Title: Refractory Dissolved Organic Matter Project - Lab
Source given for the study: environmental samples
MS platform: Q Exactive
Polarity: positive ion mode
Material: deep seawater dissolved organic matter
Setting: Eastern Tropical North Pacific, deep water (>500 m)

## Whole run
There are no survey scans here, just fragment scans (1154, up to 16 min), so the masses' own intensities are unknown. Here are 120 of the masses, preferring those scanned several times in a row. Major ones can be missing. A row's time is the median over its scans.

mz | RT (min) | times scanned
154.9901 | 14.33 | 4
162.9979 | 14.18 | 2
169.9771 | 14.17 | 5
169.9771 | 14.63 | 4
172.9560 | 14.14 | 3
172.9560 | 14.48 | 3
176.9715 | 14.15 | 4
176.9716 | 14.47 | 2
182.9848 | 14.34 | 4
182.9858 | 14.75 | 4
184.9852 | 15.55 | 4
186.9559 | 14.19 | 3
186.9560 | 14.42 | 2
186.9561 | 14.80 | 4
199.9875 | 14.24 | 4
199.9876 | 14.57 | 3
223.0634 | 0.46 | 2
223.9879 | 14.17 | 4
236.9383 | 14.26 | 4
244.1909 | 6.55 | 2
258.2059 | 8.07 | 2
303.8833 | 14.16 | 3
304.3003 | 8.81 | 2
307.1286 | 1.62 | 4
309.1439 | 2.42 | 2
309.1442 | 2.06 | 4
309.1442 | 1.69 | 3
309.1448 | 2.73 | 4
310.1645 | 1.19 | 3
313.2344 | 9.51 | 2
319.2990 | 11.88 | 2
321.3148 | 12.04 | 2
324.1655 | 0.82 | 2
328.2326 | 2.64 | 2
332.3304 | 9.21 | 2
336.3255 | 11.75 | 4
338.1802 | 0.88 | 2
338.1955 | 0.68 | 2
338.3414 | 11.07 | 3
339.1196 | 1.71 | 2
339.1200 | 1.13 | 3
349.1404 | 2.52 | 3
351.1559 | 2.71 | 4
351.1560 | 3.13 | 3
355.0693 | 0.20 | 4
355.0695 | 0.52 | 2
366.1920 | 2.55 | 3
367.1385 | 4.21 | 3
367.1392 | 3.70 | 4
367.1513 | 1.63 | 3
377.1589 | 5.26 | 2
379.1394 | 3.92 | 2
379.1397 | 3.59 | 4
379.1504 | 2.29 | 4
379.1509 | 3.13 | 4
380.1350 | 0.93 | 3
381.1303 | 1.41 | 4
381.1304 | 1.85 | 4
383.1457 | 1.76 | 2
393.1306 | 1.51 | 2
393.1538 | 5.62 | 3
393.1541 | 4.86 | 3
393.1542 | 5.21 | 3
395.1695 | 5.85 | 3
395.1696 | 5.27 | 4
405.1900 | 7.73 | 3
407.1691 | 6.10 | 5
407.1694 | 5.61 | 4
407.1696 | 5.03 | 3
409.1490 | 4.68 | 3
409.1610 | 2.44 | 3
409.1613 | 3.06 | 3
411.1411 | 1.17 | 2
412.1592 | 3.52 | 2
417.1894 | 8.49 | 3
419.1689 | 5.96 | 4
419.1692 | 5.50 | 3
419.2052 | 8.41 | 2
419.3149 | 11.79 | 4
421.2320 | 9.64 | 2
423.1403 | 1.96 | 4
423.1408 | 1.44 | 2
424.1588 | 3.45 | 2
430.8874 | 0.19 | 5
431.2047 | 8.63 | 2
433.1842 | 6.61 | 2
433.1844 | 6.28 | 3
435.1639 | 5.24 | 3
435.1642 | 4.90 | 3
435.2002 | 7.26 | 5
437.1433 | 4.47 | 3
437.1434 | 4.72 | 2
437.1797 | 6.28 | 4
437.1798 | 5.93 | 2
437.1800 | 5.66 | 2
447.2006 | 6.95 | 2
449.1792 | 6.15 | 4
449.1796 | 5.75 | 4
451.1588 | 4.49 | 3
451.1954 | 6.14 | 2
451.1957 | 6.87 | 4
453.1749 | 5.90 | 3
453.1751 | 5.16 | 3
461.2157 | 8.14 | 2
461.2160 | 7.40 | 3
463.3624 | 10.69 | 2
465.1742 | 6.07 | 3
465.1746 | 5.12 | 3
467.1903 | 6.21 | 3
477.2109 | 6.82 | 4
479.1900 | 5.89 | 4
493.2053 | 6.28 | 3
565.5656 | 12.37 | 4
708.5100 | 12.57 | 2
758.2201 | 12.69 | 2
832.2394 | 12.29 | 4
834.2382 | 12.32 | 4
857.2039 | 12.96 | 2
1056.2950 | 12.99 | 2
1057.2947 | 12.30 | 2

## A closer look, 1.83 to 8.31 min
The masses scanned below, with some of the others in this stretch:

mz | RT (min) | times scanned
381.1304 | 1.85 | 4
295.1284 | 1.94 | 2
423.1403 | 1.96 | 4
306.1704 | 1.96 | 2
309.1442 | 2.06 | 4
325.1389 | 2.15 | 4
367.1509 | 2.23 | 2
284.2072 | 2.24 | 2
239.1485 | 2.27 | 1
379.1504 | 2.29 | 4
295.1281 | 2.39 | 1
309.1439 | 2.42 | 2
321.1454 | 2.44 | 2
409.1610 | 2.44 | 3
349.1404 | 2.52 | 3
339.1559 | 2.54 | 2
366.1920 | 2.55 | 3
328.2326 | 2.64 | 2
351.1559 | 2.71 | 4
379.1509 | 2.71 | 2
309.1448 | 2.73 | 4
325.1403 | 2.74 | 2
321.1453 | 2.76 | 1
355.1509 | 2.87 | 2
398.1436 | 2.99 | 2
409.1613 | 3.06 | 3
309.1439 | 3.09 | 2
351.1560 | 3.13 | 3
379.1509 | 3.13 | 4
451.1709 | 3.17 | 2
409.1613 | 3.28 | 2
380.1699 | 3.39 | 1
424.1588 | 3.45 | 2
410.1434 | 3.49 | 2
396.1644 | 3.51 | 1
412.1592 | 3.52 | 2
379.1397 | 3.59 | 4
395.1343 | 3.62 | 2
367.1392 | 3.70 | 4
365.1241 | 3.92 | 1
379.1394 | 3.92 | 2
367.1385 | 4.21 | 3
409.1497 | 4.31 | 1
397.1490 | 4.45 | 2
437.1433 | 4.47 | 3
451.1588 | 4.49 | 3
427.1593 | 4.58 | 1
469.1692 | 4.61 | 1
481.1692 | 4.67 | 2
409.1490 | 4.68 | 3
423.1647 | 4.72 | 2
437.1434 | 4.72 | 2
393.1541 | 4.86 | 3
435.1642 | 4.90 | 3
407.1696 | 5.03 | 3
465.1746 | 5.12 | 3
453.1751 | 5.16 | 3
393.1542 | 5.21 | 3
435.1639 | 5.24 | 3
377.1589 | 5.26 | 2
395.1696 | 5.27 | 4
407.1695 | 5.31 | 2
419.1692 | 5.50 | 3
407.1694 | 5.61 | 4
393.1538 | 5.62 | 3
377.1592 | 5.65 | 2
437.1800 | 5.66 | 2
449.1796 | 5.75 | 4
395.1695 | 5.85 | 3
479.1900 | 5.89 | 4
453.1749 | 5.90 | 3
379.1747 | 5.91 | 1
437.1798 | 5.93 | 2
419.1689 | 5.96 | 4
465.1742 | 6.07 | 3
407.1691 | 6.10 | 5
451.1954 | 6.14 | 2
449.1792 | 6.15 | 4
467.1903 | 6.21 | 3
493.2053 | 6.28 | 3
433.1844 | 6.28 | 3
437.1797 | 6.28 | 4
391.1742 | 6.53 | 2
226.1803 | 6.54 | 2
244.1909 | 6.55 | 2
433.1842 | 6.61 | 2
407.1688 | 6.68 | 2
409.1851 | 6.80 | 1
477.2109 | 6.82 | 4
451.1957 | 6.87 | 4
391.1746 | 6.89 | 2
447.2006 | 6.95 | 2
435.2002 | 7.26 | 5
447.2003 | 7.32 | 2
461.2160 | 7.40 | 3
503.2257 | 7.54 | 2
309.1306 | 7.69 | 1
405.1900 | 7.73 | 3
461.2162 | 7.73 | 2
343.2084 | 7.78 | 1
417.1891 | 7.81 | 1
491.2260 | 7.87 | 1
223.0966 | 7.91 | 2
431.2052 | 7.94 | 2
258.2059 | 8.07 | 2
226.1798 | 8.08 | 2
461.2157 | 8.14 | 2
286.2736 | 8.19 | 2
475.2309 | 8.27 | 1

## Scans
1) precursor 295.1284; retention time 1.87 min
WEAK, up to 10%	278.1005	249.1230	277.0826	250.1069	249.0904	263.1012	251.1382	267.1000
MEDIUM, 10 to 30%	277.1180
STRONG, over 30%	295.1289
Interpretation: The ion is C14H19N2O5+.
Fragment ions:
  249.1230 = C13H17N2O3+ (loss of CH2O2)
  250.1069 = C13H16NO4+ (loss of CH3NO)
  251.1382 = C13H19N2O3+ (loss of CO2)
  263.1012 = C13H15N2O4+ (loss of CH4O)
  277.1180 = C14H17N2O4+ (loss of H2O)
  278.1005 = C14H16NO5+ (loss of NH3)
  295.1289 = C14H19N2O5+ precursor

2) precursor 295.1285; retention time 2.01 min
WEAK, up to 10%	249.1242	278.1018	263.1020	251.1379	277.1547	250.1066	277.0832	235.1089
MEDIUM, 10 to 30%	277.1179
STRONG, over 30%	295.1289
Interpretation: The ion is C14H19N2O5+.
Fragment ions:
  250.1066 = C13H16NO4+ (loss of CH3NO)
  251.1379 = C13H19N2O3+ (loss of CO2)
  263.1020 = C13H15N2O4+ (loss of CH4O)
  277.1179 = C14H17N2O4+ (loss of H2O)
  278.1018 = C14H16NO5+ (loss of NH3)
  295.1289 = C14H19N2O5+ precursor

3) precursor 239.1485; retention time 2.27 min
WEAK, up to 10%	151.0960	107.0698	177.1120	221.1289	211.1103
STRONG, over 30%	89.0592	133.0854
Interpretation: The ion is C10H23O6+. Class: Organooxygen compounds. Possibly formed in the source.
Fragment ions:
  89.0592 = C4H9O2+
  107.0698 = C4H11O3+
  133.0854 = C6H13O3+
  151.0960 = C6H15O4+ (loss of C4H8O2)
  177.1120 = C8H17O4+ (loss of C2H6O2)

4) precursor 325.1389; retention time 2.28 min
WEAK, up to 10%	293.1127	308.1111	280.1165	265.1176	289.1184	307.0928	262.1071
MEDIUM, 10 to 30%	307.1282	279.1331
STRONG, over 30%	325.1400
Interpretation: Ion C15H21N2O6+, likely [M+H]+ of C15H20N2O6; structure open.
Fragment ions:
  262.1071 = C14H16NO4+ (loss of CH5NO2)
  265.1176 = C13H17N2O4+ (loss of C2H4O2)
  279.1331 = C14H19N2O4+ (loss of CH2O2)
  280.1165 = C14H18NO5+ (loss of CH3NO)
  293.1127 = C14H17N2O5+ (loss of CH4O)
  307.1282 = C15H19N2O5+ (loss of H2O)
  308.1111 = C15H18NO6+ (loss of NH3)
  325.1400 = C15H21N2O6+ precursor

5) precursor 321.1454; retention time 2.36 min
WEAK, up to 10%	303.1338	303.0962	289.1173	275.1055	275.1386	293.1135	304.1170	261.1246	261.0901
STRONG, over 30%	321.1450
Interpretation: The ion is C16H21N2O5+.
Fragment ions:
  275.1386 = C15H19N2O3+ (loss of CH2O2)
  289.1173 = C15H17N2O4+ (loss of CH4O)
  303.1338 = C16H19N2O4+ (loss of H2O)
  304.1170 = C16H18NO5+ (loss of NH3)
  321.1450 = C16H21N2O5+ precursor

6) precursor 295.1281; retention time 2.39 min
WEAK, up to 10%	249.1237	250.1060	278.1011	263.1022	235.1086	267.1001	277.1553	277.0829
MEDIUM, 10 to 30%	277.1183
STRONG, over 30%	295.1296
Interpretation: Losses from the precursor: NH3 to 278.1011, CH4O to 263.1022, CH3NO to 250.1060. Formula: undetermined. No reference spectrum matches.

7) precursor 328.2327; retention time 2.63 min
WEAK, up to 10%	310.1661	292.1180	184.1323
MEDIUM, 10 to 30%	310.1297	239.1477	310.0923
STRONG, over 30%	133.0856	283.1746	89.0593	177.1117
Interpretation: Ion C14H34NO7+, likely [M+NH4]+ of C14H30O7; structure open. Class: Organooxygen compounds.
Fragment ions:
  89.0593 = C4H9O2+
  133.0856 = C6H13O3+
  177.1117 = C8H17O4+
  239.1477 = C10H23O6+ (loss of C4H11NO)
  283.1746 = C12H27O7+ (loss of C2H7N)

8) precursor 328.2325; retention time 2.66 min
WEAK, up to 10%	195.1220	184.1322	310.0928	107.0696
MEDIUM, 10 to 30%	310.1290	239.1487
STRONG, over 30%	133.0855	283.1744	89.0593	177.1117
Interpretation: Ion C14H34NO7+, likely [M+NH4]+ of C14H30O7; structure open. Class: Organooxygen compounds.
Fragment ions:
  89.0593 = C4H9O2+
  107.0696 = C4H11O3+
  133.0855 = C6H13O3+
  177.1117 = C8H17O4+
  195.1220 = C8H19O5+
  239.1487 = C10H23O6+ (loss of C4H11NO)
  283.1744 = C12H27O7+ (loss of C2H7N)

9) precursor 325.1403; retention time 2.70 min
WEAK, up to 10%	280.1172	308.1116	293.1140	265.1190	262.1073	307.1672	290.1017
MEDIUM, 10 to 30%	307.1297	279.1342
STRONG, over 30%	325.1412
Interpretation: Best formula C16H16N6O2 as [M+H]+; not identified further.
Fragment ions:
  262.1073 = C15H12N5+ (loss of CH5NO2)
  265.1190 = C14H13N6+ (loss of C2H4O2)
  279.1342 = C15H15N6+ (loss of CH2O2)
  280.1172 = C15H14N5O+ (loss of CH3NO)
  290.1017 = C16H12N5O+ (loss of H2O + NH3)
  293.1140 = C15H13N6O+ (loss of CH4O)
  307.1297 = C16H15N6O+ (loss of H2O)
  308.1116 = C16H14N5O2+ (loss of NH3)
  325.1412 = C16H17N6O2+ precursor

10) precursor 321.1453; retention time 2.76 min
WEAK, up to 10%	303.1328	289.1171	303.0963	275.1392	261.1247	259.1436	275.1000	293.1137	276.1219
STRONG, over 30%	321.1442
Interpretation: The ion is C16H21N2O5+.
Fragment ions:
  259.1436 = C15H19N2O2+ (loss of CH2O3)
  276.1219 = C15H18NO4+ (loss of CH3NO)
  289.1171 = C15H17N2O4+ (loss of CH4O)
  303.1328 = C16H19N2O4+ (loss of H2O)
  321.1442 = C16H21N2O5+ precursor

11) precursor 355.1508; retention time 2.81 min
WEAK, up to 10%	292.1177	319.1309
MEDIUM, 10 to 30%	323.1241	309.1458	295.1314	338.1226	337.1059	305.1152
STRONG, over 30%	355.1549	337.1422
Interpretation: Losses from the precursor: NH3 to 338.1226, CH4O to 323.1241, CH2O2 to 309.1458. Formula candidates: C15H24N4O4P+ 0.18. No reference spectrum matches.

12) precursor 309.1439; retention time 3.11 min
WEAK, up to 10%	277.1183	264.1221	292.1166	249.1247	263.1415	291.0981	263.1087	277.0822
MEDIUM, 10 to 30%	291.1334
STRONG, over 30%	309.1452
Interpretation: Losses from the precursor: NH3 to 292.1166, H2O to 291.1334, CH4O to 277.1183, CH3NO to 264.1221. Formula candidates: C15H21N2O5+ 0.90. Top candidate: [M+H]+ of C15H20N2O5. Under C15H21N2O5+: fragments: 292.1166 C15H18NO5+, 291.1334 C15H19N2O4+, 277.1183 C14H17N2O4+, 264.1221 C14H18NO4+. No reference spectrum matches.

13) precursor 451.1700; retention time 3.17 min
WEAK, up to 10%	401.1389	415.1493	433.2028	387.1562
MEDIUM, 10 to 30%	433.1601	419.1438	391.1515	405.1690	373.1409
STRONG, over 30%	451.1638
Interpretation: Losses from the precursor: CH4O to 419.1438, 2 H2O to 415.1493. Formula candidates: C24H28NaO7+ 0.26. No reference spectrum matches.

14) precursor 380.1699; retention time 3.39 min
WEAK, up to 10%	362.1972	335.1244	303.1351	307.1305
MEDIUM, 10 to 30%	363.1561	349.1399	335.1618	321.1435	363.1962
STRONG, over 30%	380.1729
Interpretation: Formula: undetermined. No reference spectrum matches.

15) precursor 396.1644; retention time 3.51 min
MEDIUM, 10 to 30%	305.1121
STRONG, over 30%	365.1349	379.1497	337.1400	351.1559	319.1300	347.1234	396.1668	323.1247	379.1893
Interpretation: Formula: undetermined. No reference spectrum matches.

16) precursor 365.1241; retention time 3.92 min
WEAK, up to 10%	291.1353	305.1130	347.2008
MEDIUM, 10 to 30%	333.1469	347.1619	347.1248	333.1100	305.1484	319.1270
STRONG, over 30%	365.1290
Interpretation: Ion formula probably C18H21O8+. This scan alone may not settle the call.

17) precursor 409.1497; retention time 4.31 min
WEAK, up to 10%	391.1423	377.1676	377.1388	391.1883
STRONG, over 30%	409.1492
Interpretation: The ion is C20H25O9+. This scan alone may not settle the call.

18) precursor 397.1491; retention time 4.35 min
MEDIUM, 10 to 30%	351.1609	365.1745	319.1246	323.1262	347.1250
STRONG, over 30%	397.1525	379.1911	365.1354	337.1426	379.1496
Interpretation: Likely metal adduct ion.

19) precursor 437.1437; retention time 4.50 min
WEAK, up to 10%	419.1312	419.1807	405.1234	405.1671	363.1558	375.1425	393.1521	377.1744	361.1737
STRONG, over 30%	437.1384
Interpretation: Losses from the precursor: H2O to 419.1312, CO2 to 393.1521. Formula: undetermined. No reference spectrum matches.

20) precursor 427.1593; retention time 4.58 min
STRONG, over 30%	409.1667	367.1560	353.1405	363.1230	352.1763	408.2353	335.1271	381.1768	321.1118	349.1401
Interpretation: Ion formula probably C20H27O10+. This ion alone may not settle the call.

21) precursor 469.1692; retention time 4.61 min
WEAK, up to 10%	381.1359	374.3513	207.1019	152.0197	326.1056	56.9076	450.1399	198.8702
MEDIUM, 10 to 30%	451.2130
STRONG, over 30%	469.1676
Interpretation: Ion formula probably C22H29O11+. This ion alone may not settle the call.

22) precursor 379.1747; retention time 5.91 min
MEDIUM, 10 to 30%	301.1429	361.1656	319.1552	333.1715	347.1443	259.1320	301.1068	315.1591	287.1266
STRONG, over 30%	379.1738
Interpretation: Ion C20H27O7+, likely [M+H]+ of C20H26O7; structure open.
Fragment ions:
  259.1320 = C16H19O3+
  287.1266 = C17H19O4+ (loss of C3H8O3)
  301.1068 = C17H17O5+
  301.1429 = C18H21O4+ (loss of C2H6O3)
  315.1591 = C19H23O4+ (loss of CH2O2 + H2O)
  379.1738 = C20H27O7+ precursor

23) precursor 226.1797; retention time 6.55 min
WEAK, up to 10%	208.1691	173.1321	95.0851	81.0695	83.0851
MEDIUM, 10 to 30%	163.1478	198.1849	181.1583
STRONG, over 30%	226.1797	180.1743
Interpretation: The ion is C13H24NO2+.
Fragment ions:
  81.0695 = C6H9+
  83.0851 = C6H11+
  95.0851 = C7H11+
  163.1478 = C12H19+ (loss of CH5NO2)
  173.1321 = C13H17+ (loss of 2 H2O + NH3)
  180.1743 = C12H22N+ (loss of CH2O2)
  181.1583 = C12H21O+ (loss of CH3NO)
  198.1849 = C12H24NO+ (loss of CO)
  208.1691 = C13H22NO+ (loss of H2O)
  226.1797 = C13H24NO2+ precursor

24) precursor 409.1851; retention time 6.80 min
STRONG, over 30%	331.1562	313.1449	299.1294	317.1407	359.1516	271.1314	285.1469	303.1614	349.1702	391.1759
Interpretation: The ion is C21H29O8+. This ion alone may not settle the call.

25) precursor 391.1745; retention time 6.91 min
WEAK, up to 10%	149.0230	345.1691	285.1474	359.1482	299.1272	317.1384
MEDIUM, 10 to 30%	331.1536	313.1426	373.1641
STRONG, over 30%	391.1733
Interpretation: The ion is C21H27O7+.
Fragment ions:
  149.0230 = C8H5O3+
  285.1474 = C18H21O3+
  299.1272 = C18H19O4+ (loss of C3H8O3)
  313.1426 = C19H21O4+ (loss of C2H6O3)
  331.1536 = C19H23O5+ (loss of C2H4O2)
  345.1691 = C20H25O5+ (loss of CH2O2)
  359.1482 = C20H23O6+ (loss of CH4O)
  373.1641 = C21H25O6+ (loss of H2O)
  391.1733 = C21H27O7+ precursor

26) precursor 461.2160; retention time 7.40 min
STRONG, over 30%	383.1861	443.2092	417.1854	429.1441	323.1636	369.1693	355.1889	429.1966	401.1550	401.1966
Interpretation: Ion formula probably C25H33O8+.

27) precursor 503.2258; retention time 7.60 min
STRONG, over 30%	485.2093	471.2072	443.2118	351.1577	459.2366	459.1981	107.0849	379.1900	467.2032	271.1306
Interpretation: Ion formula probably C27H35O9+.
Fragment ions:
  107.0849 = C8H11+
  271.1306 = C17H19O3+
  351.1577 = C22H23O4+
  379.1900 = C24H27O4+
  459.1981 = C25H31O8+ (loss of C2H4O)
  459.2366 = C26H35O7+ (loss of CO2)
  467.2032 = C27H31O7+ (loss of 2 H2O)
Candidates for C27H34O9 [M+H]+, with the chance of each:
  COC(=O)CC1C(C)(C)C2OC34CC2C(=O)C1(C)C3(O)CCC1(C)C(c2ccoc2)OC(=O)CC14O (14%)
  COC(=O)C(O)C1C(C)(C)C2OC34CC2C(=O)C1(C)C3CCC1(C)C(c2ccoc2)OC(=O)CC14O (5%)
  something else (81%)

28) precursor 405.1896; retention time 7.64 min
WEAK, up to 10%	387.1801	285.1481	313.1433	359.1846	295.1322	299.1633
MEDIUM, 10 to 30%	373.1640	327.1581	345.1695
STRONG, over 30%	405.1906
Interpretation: Ion C22H29O7+, likely [M+H]+ of C22H28O7; structure open.
Fragment ions:
  285.1481 = C18H21O3+
  295.1322 = C19H19O3+
  299.1633 = C19H23O3+
  313.1433 = C19H21O4+ (loss of C3H8O3)
  327.1581 = C20H23O4+ (loss of C2H6O3)
  345.1695 = C20H25O5+ (loss of C2H4O2)
  359.1846 = C21H27O5+ (loss of CH2O2)
  373.1640 = C21H25O6+ (loss of CH4O)
  387.1801 = C22H27O6+ (loss of H2O)
  405.1906 = C22H29O7+ precursor

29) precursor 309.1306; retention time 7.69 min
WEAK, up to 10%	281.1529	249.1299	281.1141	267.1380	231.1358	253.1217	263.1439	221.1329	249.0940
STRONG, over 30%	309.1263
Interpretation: Probably not a sample metabolite as such: calcium adduct ion, CaC14H25N2OS+.

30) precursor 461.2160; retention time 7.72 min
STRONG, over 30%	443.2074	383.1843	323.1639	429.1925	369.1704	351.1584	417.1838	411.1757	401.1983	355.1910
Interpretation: Ion formula probably C25H33O8+. This scan alone may not settle the call.

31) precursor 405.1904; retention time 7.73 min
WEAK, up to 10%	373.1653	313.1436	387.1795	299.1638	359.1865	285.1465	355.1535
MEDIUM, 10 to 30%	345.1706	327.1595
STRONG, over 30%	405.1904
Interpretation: Ion C22H29O7+, likely [M+H]+ of C22H28O7; structure open.
Fragment ions:
  285.1465 = C18H21O3+
  299.1638 = C19H23O3+
  355.1535 = C21H23O5+
  387.1795 = C22H27O6+ (loss of H2O)
  405.1904 = C22H29O7+ precursor

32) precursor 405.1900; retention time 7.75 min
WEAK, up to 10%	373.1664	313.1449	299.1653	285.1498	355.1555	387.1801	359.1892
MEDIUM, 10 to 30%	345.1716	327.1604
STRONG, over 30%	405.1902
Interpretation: Ion formula probably C22H29O7+. This scan alone may not settle the call.

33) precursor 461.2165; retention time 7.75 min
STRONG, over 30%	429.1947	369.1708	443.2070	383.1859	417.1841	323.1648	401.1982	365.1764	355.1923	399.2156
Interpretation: The ion is C25H33O8+. This scan alone may not settle the call.

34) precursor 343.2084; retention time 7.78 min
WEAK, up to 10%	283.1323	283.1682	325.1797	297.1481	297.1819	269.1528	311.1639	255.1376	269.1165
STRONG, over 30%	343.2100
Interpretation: Probably not a sample metabolite as such: calcium adduct ion, CaC16H35N2OS+.

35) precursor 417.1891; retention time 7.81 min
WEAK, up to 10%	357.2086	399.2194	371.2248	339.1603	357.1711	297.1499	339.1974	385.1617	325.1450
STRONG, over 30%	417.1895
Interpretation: Ion formula probably C23H29O7+.

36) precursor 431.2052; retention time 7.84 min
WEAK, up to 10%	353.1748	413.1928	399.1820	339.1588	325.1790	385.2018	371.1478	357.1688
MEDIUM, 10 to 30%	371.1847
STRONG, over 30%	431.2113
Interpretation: Losses from the precursor: H2O to 413.1928, C2H4O2 to 371.1847. Formula: undetermined. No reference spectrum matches.

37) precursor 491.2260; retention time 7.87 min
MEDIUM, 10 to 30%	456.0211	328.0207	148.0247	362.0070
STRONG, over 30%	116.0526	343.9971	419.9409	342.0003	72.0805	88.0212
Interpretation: Ion formula probably C26H35O9+. This scan alone may not settle the call.

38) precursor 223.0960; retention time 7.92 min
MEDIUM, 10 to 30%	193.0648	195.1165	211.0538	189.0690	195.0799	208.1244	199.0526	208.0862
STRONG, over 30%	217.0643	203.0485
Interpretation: The ion is C12H15O4+. This scan alone may not settle the call.

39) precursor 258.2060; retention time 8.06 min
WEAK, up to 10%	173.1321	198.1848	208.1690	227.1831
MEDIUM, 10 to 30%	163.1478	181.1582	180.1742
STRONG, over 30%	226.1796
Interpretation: Ion C14H28NO3+, likely [M+H]+ of C14H27NO3; structure open. Class: Fatty Acyls.
Fragment ions:
  163.1478 = C12H19+
  173.1321 = C13H17+
  180.1742 = C12H22N+ (loss of C2H6O3)
  181.1582 = C12H21O+ (loss of C2H7NO2)
  198.1848 = C12H24NO+ (loss of C2H4O2)
  208.1690 = C13H22NO+
  226.1796 = C13H24NO2+ (loss of CH4O)
Candidates for C14H27NO3 [M+H]+, with the chance of each:
  COC(=O)CCCCCCCCCCCC(N)=O (in silico) (9%)
  14-amino-14-oxotetradecanoic acid, NC(=O)CCCCCCCCCCCCC(=O)O (in silico) (3%)
  something else (88%)

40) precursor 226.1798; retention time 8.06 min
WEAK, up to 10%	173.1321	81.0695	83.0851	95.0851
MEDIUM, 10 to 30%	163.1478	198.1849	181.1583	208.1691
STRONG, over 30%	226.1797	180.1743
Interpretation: The ion is C13H24NO2+.
Fragment ions:
  81.0695 = C6H9+
  83.0851 = C6H11+
  95.0851 = C7H11+
  163.1478 = C12H19+ (loss of CH5NO2)
  173.1321 = C13H17+ (loss of 2 H2O + NH3)
  180.1743 = C12H22N+ (loss of CH2O2)
  181.1583 = C12H21O+ (loss of CH3NO)
  198.1849 = C12H24NO+ (loss of CO)
  208.1691 = C13H22NO+ (loss of H2O)
  226.1797 = C13H24NO2+ precursor

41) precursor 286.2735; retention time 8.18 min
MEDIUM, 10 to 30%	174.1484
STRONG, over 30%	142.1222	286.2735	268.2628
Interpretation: The ion is C17H36NO2+.
Fragment ions:
  142.1222 = C8H16NO+
  174.1484 = C9H20NO2+
  268.2628 = C17H34NO+ (loss of H2O)
  286.2735 = C17H36NO2+ precursor

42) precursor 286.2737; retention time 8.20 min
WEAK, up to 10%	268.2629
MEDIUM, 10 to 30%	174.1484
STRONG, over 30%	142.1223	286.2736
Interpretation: The ion is C17H36NO2+.
Fragment ions:
  142.1223 = C8H16NO+
  174.1484 = C9H20NO2+
  268.2629 = C17H34NO+ (loss of H2O)
  286.2736 = C17H36NO2+ precursor

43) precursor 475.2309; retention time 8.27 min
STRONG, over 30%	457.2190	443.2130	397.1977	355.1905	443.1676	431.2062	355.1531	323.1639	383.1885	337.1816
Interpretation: The ion is C26H35O8+.
Fragment ions:
  323.1639 = C21H23O3+
  355.1531 = C21H23O5+
  397.1977 = C24H29O5+ (loss of C2H6O3)
  431.2062 = C24H31O7+ (loss of C2H4O)
  457.2190 = C26H33O7+ (loss of H2O)
Candidates for C26H34O8 [M+H]+, with the chance of each:
  Terretonin D, C=C1CC2C3(C)CCC(=O)C(C)(C)C3C(=O)C(O)C2(C)C2C(=O)OC(C)(C(=O)OC)C(=O)C12C (6%)
  Terreustoxin E, C=C1CC2C3(C)CCC(=O)C(C)(C)C3C(=O)C(O)C2(C)C2(C(=O)OC)C(=O)C(C)OC(=O)C12C (5%)
  something else (89%)

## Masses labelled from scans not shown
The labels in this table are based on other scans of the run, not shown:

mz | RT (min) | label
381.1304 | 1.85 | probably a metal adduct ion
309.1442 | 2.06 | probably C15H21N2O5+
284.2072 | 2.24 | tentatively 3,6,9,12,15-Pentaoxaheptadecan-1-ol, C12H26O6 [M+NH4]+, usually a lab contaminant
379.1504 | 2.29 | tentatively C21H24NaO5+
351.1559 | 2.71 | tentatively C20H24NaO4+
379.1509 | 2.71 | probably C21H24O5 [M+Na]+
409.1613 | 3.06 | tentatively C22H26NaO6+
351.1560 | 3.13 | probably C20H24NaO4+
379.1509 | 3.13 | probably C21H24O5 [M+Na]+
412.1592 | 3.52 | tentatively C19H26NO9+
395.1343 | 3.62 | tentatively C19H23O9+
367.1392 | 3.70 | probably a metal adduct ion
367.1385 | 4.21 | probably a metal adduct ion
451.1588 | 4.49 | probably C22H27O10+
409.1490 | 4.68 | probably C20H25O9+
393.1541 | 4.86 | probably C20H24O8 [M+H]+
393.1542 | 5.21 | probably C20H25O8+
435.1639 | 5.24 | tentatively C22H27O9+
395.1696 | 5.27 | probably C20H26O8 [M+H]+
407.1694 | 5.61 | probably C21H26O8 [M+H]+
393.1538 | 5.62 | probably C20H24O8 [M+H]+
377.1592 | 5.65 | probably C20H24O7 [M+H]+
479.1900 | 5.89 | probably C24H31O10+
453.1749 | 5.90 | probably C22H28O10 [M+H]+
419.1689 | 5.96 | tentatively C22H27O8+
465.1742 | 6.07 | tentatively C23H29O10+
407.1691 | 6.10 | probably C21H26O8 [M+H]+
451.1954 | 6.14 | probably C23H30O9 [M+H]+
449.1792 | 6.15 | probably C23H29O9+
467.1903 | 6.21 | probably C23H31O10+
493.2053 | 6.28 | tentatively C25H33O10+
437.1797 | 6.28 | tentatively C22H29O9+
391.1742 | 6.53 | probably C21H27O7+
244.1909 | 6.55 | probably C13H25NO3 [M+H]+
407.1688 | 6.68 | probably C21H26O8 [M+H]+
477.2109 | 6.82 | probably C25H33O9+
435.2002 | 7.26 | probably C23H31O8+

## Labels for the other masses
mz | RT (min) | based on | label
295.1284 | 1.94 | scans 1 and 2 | C14H19N2O5+
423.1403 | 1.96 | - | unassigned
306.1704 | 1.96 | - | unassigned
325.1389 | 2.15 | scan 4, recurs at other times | probably C15H20N2O6 [M+H]+ (perhaps background, or a peak's tail)
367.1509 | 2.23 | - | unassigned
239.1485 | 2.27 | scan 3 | C10H23O6+
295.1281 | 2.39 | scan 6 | unassigned
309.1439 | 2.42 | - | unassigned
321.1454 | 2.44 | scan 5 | C16H21N2O5+
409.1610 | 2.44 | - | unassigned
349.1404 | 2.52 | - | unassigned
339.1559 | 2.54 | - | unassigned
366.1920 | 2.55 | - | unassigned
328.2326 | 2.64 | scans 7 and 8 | probably C14H30O7 [M+NH4]+
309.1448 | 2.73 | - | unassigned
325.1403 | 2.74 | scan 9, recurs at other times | probably C16H16N6O2 [M+H]+ (perhaps background, or a peak's tail)
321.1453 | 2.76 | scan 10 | C16H21N2O5+
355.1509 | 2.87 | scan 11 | unassigned
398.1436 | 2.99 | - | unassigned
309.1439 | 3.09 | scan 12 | unassigned
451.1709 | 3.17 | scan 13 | unassigned
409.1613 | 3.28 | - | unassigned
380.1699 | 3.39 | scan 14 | unassigned
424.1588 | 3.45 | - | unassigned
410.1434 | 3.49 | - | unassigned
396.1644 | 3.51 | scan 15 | unassigned
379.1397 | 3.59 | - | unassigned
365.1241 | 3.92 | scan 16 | tentatively C18H21O8+
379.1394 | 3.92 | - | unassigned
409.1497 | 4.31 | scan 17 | probably C20H25O9+
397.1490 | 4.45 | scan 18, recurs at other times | probably a metal adduct ion (perhaps background, or a peak's tail)
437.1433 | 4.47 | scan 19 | unassigned
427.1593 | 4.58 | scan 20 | tentatively C20H27O10+
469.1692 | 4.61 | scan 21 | tentatively C22H29O11+
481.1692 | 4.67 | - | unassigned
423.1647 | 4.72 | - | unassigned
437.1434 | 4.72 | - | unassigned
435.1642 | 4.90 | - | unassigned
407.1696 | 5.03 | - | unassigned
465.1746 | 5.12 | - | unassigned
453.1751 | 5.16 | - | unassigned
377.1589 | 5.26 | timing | probably [M+H-H2O]+ of the molecule that gives 395.1696 (C20H26O8)
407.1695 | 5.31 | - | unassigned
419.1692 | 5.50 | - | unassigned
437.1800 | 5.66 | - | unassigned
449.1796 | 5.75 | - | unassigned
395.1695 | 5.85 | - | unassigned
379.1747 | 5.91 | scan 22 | probably C20H26O7 [M+H]+
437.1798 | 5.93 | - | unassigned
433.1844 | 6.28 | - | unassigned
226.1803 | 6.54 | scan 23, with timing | probably [M+H-H2O]+ of the molecule that gives 244.1909 (C13H25NO3)
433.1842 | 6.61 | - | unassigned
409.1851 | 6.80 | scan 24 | probably C21H29O8+
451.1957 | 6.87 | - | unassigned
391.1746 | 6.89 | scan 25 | C21H27O7+
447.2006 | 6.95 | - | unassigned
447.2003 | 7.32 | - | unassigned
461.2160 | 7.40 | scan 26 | tentatively C25H33O8+
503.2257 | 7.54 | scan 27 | tentatively C27H35O9+
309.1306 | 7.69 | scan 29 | probably a calcium adduct ion
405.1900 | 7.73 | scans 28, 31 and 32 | probably C22H28O7 [M+H]+
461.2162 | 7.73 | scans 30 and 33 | tentatively C25H33O8+
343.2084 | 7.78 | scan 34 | probably a calcium adduct ion
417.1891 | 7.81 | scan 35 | tentatively C23H29O7+
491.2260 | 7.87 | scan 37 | tentatively C26H35O9+
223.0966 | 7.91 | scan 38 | probably C12H15O4+
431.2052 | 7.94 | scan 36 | unassigned
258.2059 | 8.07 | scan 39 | probably C14H27NO3 [M+H]+
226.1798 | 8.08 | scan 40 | C13H24NO2+
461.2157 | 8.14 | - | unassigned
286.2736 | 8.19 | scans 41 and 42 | C17H36NO2+
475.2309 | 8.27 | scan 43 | C26H35O8+

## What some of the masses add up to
- At 5.27 min, 2 masses probably come from one molecule, C20H26O8: 395.1696 [M+H]+ and 377.1589 [M+H-H2O]+.
- At 6.55 min, 2 masses probably come from one molecule, C13H25NO3: 244.1909 [M+H]+ and 226.1803 [M+H-H2O]+.